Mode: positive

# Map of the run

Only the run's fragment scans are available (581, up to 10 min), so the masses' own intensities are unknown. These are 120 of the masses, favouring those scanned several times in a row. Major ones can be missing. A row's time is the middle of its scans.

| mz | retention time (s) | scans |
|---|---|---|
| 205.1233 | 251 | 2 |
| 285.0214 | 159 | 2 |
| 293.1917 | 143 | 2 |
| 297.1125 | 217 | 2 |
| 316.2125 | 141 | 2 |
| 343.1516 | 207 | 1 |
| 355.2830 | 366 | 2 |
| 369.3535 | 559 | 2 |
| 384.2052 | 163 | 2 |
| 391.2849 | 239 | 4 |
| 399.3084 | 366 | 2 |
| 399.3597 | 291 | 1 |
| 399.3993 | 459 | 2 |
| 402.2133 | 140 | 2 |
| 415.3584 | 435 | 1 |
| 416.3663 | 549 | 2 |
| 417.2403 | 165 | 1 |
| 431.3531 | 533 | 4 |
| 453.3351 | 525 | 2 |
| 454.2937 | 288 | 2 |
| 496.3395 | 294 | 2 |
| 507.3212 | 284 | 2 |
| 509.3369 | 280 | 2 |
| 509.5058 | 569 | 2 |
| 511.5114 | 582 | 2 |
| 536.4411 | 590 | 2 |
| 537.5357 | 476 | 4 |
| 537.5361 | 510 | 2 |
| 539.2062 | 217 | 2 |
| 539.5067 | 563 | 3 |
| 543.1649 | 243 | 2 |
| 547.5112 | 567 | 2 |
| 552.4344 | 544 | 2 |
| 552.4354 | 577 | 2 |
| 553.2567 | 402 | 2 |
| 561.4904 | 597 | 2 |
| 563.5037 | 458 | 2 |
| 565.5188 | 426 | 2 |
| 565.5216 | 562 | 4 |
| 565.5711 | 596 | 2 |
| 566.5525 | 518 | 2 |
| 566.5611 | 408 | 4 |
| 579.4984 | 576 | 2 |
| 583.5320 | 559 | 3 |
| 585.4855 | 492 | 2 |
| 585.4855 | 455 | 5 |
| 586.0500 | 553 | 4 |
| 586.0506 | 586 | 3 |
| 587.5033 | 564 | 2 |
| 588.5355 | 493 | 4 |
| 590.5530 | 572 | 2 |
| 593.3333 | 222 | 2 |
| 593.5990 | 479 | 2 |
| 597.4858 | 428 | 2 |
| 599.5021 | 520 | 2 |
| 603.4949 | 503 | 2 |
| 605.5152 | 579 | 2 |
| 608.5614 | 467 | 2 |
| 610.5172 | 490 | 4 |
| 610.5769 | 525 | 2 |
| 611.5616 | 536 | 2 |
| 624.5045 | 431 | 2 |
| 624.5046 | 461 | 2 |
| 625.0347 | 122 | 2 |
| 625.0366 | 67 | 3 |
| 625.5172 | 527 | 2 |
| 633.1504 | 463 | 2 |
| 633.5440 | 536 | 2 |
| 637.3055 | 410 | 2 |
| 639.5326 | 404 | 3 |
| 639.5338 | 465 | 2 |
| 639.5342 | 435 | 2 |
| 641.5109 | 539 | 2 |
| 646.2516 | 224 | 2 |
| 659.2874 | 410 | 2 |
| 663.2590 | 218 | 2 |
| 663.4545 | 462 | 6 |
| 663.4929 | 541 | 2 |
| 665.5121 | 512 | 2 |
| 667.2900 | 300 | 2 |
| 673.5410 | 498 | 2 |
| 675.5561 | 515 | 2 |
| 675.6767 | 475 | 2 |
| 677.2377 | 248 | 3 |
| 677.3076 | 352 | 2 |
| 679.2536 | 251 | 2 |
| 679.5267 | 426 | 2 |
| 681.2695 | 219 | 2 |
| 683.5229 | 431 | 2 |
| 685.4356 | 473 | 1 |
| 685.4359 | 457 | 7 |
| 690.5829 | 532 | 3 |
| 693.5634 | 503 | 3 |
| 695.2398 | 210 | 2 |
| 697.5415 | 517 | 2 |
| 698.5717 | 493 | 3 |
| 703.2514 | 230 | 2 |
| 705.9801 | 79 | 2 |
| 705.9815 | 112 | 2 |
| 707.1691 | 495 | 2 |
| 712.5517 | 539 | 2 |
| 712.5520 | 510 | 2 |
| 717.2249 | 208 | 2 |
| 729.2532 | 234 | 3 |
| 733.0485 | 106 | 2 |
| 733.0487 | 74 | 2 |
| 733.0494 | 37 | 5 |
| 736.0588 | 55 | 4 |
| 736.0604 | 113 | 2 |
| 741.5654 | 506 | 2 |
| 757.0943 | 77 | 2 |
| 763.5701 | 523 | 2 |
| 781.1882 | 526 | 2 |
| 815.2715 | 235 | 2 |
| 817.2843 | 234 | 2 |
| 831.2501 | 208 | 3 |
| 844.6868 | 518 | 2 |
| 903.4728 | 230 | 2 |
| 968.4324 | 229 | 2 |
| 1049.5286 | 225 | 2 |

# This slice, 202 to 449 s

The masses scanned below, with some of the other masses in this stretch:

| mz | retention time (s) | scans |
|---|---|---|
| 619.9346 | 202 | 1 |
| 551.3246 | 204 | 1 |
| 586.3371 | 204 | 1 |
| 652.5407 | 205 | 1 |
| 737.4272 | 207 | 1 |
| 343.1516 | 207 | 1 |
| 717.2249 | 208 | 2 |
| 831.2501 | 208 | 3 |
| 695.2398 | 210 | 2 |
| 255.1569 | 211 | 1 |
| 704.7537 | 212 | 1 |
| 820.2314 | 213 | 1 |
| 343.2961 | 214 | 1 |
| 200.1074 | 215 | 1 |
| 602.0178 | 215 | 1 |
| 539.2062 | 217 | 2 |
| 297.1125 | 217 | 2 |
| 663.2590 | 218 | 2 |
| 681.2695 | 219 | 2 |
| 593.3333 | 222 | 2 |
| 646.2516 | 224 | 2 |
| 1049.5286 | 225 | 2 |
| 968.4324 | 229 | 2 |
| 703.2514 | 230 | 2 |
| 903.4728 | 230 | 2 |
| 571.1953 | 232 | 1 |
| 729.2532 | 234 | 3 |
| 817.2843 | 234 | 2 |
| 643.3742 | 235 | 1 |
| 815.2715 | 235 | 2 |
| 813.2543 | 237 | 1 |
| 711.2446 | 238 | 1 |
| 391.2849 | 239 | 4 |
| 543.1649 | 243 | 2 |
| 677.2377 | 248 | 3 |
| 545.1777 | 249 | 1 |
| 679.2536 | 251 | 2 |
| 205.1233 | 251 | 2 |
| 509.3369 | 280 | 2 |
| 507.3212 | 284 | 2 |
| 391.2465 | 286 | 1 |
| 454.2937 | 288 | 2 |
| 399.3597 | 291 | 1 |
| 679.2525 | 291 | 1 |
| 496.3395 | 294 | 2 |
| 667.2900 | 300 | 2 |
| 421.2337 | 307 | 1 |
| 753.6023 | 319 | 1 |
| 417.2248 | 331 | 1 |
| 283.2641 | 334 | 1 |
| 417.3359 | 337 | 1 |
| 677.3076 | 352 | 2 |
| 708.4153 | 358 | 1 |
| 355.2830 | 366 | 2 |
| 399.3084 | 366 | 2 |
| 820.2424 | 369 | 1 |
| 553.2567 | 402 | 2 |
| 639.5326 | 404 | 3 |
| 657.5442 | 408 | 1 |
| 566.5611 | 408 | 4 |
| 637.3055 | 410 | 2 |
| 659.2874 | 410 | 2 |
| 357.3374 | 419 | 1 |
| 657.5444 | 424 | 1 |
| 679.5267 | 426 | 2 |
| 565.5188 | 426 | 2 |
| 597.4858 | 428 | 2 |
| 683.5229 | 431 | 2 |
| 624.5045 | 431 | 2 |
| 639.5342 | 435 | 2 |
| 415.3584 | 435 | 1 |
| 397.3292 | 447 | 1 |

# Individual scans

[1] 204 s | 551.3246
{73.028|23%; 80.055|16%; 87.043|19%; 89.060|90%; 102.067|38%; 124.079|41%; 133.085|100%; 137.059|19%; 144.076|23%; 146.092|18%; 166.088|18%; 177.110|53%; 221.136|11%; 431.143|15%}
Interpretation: By mass alone: 89.060 C4H9O2+, 73.028 C3H5O2+. Commonly read as 89.060 (polyethylene glycol unit), though other structures fit.

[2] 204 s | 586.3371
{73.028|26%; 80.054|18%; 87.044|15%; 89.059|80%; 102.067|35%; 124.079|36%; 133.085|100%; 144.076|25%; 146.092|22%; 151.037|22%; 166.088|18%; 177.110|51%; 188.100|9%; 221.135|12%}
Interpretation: By mass alone: 102.067 C3H8N3O+, 89.059 C4H9O2+, 73.028 C3H5O2+. Commonly read as 89.059 (polyethylene glycol unit), though other structures fit.

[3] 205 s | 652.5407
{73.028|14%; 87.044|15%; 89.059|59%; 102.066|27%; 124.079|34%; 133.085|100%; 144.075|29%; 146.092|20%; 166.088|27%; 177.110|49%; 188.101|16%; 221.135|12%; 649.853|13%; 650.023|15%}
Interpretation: By mass alone: 146.092 C5H12N3O2+, 102.066 C3H8N3O+, 87.044 C4H7O2+.

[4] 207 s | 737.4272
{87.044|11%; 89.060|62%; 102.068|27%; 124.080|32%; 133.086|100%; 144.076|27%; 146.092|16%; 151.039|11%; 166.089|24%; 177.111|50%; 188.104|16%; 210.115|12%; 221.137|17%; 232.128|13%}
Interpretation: By mass alone: 146.092 C5H12N3O2+, 89.060 C4H9O2+, 87.044 C4H7O2+. Commonly read as 89.060 (polyethylene glycol unit), though other structures fit.

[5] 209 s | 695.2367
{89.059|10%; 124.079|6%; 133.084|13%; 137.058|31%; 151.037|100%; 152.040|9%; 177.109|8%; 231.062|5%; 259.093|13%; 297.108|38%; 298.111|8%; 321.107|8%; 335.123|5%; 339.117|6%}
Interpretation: Formula C36H29F3N8O4 ([M+H]+), rings plus double bonds: 25. No structure assigned.

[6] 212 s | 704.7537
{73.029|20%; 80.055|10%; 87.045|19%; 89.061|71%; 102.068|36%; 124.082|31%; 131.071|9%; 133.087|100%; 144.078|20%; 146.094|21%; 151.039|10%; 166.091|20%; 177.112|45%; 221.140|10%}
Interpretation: By mass alone: 144.078 C5H10N3O2+, 133.087 C6H13O3+, 131.071 C6H11O3+, 89.061 C4H9O2+, 87.045 C4H7O2+, 73.029 C3H5O2+. Commonly read as 133.087 (polyethylene glycol unit), 89.061 (polyethylene glycol unit), though other structures fit.

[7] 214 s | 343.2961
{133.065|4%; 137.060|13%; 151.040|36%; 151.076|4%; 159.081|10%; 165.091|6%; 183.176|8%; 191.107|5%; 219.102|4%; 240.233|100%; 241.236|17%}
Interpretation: Composition C19H39N2O3+; not identified further. (p = 1.00).
Fragment ions:
  133.065 C9H9O+
  137.060 C8H9O2+
  151.076 C9H11O2+
  159.081 C11H11O+
  165.091 C10H13O2+
  183.176 C12H23O+
  240.233 C15H30NO+

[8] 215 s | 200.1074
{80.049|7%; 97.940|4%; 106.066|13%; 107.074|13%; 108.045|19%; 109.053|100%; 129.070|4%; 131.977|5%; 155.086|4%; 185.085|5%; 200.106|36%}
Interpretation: Likely formula C13H13NO ([M+H]+, ion C13H14NO+). (p = 0.99). Class: Benzene and substituted derivatives.
Fragment ions:
  80.049 C5H6N+
  106.066 C7H8N+ (loss of C6H6O)
  107.074 C7H9N+•
  108.045 C6H6NO+ (loss of C7H8)
  109.053 C6H7NO+•
  129.070 C10H9+ (loss of C3H5NO)
  155.086 C12H11+ (loss of CH3NO)
  200.106 precursor

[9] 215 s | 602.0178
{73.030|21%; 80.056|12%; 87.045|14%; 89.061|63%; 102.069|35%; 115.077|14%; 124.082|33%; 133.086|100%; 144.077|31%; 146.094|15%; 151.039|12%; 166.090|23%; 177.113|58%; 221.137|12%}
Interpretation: By mass alone: 144.077 C5H10N3O2+, 89.061 C4H9O2+, 87.045 C4H7O2+. Commonly read as 89.061 (polyethylene glycol unit), though other structures fit.

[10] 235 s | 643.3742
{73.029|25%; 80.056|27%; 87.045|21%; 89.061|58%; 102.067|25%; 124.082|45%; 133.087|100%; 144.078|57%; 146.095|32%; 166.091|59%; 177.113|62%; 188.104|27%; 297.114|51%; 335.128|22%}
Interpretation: By mass alone: 133.087 C6H13O3+, 73.029 C3H5O2+. Commonly read as 133.087 (polyethylene glycol unit), though other structures fit.

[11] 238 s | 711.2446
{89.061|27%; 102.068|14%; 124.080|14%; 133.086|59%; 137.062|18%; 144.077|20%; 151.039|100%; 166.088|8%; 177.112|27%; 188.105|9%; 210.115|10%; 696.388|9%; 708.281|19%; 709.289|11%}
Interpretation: Ion formula probably C40H39O12+. This ion alone may not settle the call. (p = 0.68).
Fragment ions:
  89.061 C4H9O2+
  133.086 C6H13O3+
  151.039 C8H7O3+
  177.112 C8H17O4+

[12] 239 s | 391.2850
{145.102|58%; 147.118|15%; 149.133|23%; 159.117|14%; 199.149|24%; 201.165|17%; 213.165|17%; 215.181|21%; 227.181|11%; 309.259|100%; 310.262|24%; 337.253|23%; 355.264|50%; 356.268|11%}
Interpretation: Neutral formula C24H38O4 ([M+H]+); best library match 12-Ketolithocholic acid, SMILES CC(CCC(=O)O)C1CCC2C3CCC4CC(O)CCC4(C)C3CC(=O)C12C.
Fragment ions:
  145.102 C11H13+
  147.118 C11H15+
  149.133 C11H17+
  159.117 C12H15+
  199.149 C15H19+
  201.165 C15H21+
  213.165 C16H21+
  215.181 C16H23+
  227.181 C17H23+
  309.259 C23H33+
  337.253 C24H33O+ (loss of 3 H2O)
  355.264 C24H35O2+ (loss of 2 H2O)

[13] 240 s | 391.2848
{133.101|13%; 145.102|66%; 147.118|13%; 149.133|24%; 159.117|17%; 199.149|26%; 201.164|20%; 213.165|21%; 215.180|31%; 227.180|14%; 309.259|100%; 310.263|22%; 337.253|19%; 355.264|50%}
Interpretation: Level 2: 12-Ketolithocholic acid | C24H38O4 | [M+H]+ | CC(CCC(=O)O)C1CCC2C3CCC4CC(O)CCC4(C)C3CC(=O)C12C.
Fragment ions:
  133.101 C10H13+
  145.102 C11H13+
  147.118 C11H15+
  149.133 C11H17+
  159.117 C12H15+
  199.149 C15H19+
  201.164 C15H21+
  213.165 C16H21+
  215.180 C16H23+
  227.180 C17H23+
  309.259 C23H33+
  337.253 C24H33O+ (loss of 3 H2O)
  355.264 C24H35O2+ (loss of 2 H2O)

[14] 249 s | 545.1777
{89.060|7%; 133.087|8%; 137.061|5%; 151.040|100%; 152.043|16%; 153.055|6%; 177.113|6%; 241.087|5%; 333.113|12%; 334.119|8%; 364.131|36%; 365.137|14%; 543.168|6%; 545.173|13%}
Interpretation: Tentative formulas, best first: C26H29N2O11+ 0.26. By mass alone: 153.055 C8H9O3+, 133.087 C6H13O3+, 89.060 C4H9O2+.

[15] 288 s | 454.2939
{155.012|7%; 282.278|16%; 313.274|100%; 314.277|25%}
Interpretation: Fragments are those of a lysophosphatidylethanolamine. Mass fits LPE 16:0, C21H44NO7P, as [M+H]+.
Fragment ions:
  313.274 C19H37O3+

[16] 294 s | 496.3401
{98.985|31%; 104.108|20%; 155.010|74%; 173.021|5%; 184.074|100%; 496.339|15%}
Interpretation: lysophosphatidylcholine; LPC 16:0; C24H50NO7P; [M+H]+. The spectrum gives chain length, not branching or attachment site.
Fragment ions:
  98.985 H4O4P+
  104.108 C5H14NO+
  155.010 C3H8O5P+
  184.074 C5H15NO4P+
  496.339 precursor

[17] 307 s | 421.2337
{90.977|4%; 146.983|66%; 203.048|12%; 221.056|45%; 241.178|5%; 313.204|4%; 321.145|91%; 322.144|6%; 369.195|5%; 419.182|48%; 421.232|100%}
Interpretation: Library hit: Tri(butoxyethyl)phosphate; C18H39O7P; [M+Na]+; CCCCOCCOP(=O)(OCCOCCCC)OCCOCCCC.
Fragment ions:
  146.983 C2H5NaO4P+
  221.056 C6H15NaO5P+
  241.178 C12H26NaO3+
  321.145 C12H27NaO6P+
  421.232 precursor

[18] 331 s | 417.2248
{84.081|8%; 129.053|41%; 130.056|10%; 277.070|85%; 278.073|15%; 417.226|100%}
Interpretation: Likely formula C22H34O6 ([M+Na]+, ion C22H34NaO6+). (p = 0.96). Class: Benzene and substituted derivatives.
Fragment ions:
  129.053 C4H10NaO3+
  277.070 C12H14NaO6+
  417.226 precursor
Candidates for C22H34O6 [M+Na]+, with the chance of each:
  48% CCCCCCCCCCOC(=O)c1ccccc1C(=O)OCCOCCO
  52% other

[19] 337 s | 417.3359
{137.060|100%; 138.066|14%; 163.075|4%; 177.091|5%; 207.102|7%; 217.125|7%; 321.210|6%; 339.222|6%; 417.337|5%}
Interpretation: Ion formula probably C27H45O3+. (p = 0.88).
Fragment ions:
  137.060 C8H9O2+
  177.091 C11H13O2+
  207.102 C12H15O3+
  417.337 precursor

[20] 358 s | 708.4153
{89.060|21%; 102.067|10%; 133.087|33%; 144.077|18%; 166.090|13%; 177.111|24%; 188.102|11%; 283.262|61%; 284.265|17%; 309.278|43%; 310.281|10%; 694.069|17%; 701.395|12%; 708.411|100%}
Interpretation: By mass alone: 144.077 C5H10N3O2+, 133.087 C6H13O3+, 102.067 C3H8N3O+, 89.060 C4H9O2+. Commonly read as 133.087 (polyethylene glycol unit), 89.060 (polyethylene glycol unit), though other structures fit.

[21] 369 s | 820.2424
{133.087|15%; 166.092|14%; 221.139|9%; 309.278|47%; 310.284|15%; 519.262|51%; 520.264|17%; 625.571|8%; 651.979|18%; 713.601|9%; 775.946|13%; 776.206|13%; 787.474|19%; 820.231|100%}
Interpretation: By mass alone: 133.087 C6H13O3+. Commonly read as 133.087 (polyethylene glycol unit), though other structures fit.

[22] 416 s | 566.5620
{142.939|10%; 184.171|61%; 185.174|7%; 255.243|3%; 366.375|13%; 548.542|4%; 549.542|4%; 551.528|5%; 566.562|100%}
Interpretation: Likely formula C35H71N3O2 ([M+H]+, ion C35H72N3O2+). (p = 0.84).
Fragment ions:
  184.171 C11H22NO+
  255.243 C15H31N2O+
  366.375 C24H48NO+
  566.562 precursor
Candidates for C35H71N3O2 [M+H]+, with the chance of each:
  14% CCCCCCCCCCCCCCCCCCCC(=O)NCCCCNCCCNC(=O)CCCCCCC (in silico)
  86% other

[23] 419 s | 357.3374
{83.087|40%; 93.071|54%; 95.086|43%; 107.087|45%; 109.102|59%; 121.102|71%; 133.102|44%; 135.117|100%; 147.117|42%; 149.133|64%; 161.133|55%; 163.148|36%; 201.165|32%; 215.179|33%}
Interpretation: Ion formula probably C22H45O3+. (p = 0.80).
Fragment ions:
  83.087 C6H11+
  93.071 C7H9+
  95.086 C7H11+
  107.087 C8H11+
  109.102 C8H13+
  121.102 C9H13+
  133.102 C10H13+
  135.117 C10H15+
  147.117 C11H15+
  149.133 C11H17+
  161.133 C12H17+
Candidates for C22H44O3 [M+H]+, with the chance of each:
  8% 9-hydroxydocosanoic acid, CCCCCCCCCCCCCC(O)CCCCCCCC(=O)O
  4% 14-hydroxydocosanoic acid, CCCCCCCCC(O)CCCCCCCCCCCCC(=O)O
  88% other

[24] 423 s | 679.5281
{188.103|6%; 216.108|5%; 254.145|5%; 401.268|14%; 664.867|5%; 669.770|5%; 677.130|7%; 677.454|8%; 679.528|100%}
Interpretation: Ion formula probably C42H72NaO5+. This ion alone may not settle the call.

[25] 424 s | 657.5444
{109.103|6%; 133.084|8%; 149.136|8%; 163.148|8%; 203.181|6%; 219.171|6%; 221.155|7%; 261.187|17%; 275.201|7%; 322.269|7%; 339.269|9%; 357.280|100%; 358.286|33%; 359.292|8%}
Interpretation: Tentatively CCCCCCCCC=CCCCCCCCC(=O)OC1CCC2(C)C(CCC3C2CC(O)C2(C)C(C(C)CCC(=O)O)CCC32)C1 or a related isomer (C42H72O5, [M+H]+). A better scan would help confirm this. (p = 0.67).
Fragment ions:
  163.148 C12H19+
  221.155 C14H21O2+
  261.187 C17H25O2+
  275.201 C18H27O2+
  339.269 C24H35O+
  357.280 C24H37O2+
Candidates for C42H72O5 [M+H]+, with the chance of each:
  19% CCCCCCCCC=CCCCCCCCC(=O)OC1CCC2(C)C(CCC3C2CC(O)C2(C)C(C(C)CCC(=O)O)CCC32)C1
  5% CCCCCCCCC=CCCCCCCCC(=O)OC1CCC2(C)C(C1)CC(O)C1C2CCC2(C)C(C(C)CCC(=O)O)CCC12 (in silico)
  5% CCCCCCCCC=CCCCCCCCC(=O)OC1CC2CC(O)CCC2(C)C2CCC3(C)C(C(C)CCC(=O)O)CCC3C12
  71% other

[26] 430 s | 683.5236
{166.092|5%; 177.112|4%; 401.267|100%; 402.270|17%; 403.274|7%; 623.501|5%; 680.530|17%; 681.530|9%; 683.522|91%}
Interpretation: Ion formula probably C41H72NaO6+.
Fragment ions:
  401.267 C23H38NaO4+
  683.522 precursor

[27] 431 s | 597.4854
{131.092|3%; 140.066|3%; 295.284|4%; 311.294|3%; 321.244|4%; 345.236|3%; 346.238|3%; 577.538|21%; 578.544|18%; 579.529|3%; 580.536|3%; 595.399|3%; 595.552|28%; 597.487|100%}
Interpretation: No confident match or formula.

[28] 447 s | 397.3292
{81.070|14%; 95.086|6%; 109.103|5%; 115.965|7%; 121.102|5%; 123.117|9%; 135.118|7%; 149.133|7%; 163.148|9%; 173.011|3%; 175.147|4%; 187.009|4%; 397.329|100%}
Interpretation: By mass alone: 149.133 C11H17+, 135.118 C10H15+, 123.117 C9H15+, 121.102 C9H13+, 95.086 C7H11+, 81.070 C6H9+.

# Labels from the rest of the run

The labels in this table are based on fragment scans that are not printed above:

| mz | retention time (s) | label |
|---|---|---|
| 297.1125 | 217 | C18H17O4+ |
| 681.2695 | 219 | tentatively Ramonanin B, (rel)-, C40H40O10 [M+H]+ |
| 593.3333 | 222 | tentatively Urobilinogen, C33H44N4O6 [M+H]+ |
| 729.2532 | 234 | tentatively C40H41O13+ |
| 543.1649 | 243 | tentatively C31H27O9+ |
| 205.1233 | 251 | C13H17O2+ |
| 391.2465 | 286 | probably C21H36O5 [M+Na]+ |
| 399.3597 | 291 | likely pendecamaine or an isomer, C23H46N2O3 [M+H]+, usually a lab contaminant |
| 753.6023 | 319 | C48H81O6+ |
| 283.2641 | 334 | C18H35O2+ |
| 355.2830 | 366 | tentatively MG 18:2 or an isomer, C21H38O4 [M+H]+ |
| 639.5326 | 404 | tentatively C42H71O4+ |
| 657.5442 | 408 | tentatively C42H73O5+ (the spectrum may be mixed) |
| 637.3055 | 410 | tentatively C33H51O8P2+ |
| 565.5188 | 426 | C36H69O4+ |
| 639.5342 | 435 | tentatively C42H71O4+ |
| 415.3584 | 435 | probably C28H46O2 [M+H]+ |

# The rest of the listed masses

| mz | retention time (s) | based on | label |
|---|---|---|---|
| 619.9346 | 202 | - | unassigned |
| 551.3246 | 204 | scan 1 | unassigned |
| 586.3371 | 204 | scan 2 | unassigned |
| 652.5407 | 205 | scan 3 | unassigned |
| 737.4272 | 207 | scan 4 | unassigned |
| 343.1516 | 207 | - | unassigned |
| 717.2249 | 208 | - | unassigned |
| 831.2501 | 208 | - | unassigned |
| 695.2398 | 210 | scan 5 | probably C36H29F3N8O4 [M+H]+ |
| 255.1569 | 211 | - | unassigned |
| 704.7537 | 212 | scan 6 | unassigned |
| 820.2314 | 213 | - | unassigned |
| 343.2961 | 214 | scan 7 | C19H39N2O3+ |
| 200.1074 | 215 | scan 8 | probably C13H13NO [M+H]+ |
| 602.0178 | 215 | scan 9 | unassigned |
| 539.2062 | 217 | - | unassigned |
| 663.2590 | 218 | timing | probably [M+H-H2O]+ of the molecule that gives 681.2695 (tentatively Ramonanin B, (rel)-) |
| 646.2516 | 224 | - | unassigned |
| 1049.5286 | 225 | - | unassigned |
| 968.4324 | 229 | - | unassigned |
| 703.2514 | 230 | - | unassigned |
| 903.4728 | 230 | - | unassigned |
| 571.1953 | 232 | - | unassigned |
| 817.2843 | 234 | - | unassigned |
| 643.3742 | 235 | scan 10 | unassigned |
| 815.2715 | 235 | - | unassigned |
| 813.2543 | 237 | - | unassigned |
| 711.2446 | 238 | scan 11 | tentatively C40H39O12+ |
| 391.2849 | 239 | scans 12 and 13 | putatively 12-Ketolithocholic acid, C24H38O4 [M+H]+ |
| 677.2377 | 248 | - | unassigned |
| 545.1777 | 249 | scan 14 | unassigned |
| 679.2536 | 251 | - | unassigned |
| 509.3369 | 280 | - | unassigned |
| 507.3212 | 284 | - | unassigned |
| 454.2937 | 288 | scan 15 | LPE 16:0, C21H44NO7P [M+H]+ |
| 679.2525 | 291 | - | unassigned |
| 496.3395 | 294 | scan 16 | LPC 16:0, C24H50NO7P [M+H]+ |
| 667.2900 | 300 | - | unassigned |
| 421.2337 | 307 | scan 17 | putatively Tri(butoxyethyl)phosphate, C18H39O7P [M+Na]+, usually a lab contaminant |
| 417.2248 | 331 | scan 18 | probably C22H34O6 [M+Na]+ |
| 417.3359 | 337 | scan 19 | tentatively C27H45O3+ |
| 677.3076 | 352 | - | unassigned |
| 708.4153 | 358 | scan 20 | unassigned |
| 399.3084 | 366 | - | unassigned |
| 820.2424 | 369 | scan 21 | unassigned |
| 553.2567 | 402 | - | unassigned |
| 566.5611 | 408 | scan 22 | probably C35H71N3O2 [M+H]+ |
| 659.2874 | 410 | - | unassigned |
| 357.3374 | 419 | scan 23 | tentatively C22H45O3+ |
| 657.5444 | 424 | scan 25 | tentatively CCCCCCCCC=CCCCCCCCC(=O)OC1CCC2(C)C(CCC3C2CC(O)C2(C)C(C(C)CCC(=O)O)CCC32)C1 or an isomer, C42H72O5 [M+H]+ |
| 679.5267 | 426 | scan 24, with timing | probably [M+Na]+ of the molecule that gives 657.5444 (C42H72O5) |
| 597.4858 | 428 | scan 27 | unassigned |
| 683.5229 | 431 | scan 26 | tentatively C41H72NaO6+ |
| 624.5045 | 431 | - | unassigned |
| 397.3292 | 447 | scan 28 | unassigned |

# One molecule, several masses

- At 219 s, 2 masses probably come from one molecule, tentatively Ramonanin B, (rel)- (C40H40O10): 681.2695 [M+H]+ and 663.2590 [M+H-H2O]+.
- At 424 s, 2 masses probably come from one molecule, tentatively CCCCCCCCC=CCCCCCCCC(=O)OC1CCC2(C)C(CCC3C2CC(O)C2(C)C(C(C)CCC(=O)O)CCC32)C1 or an isomer (C42H72O5): 657.5444 [M+H]+ and 679.5267 [M+Na]+.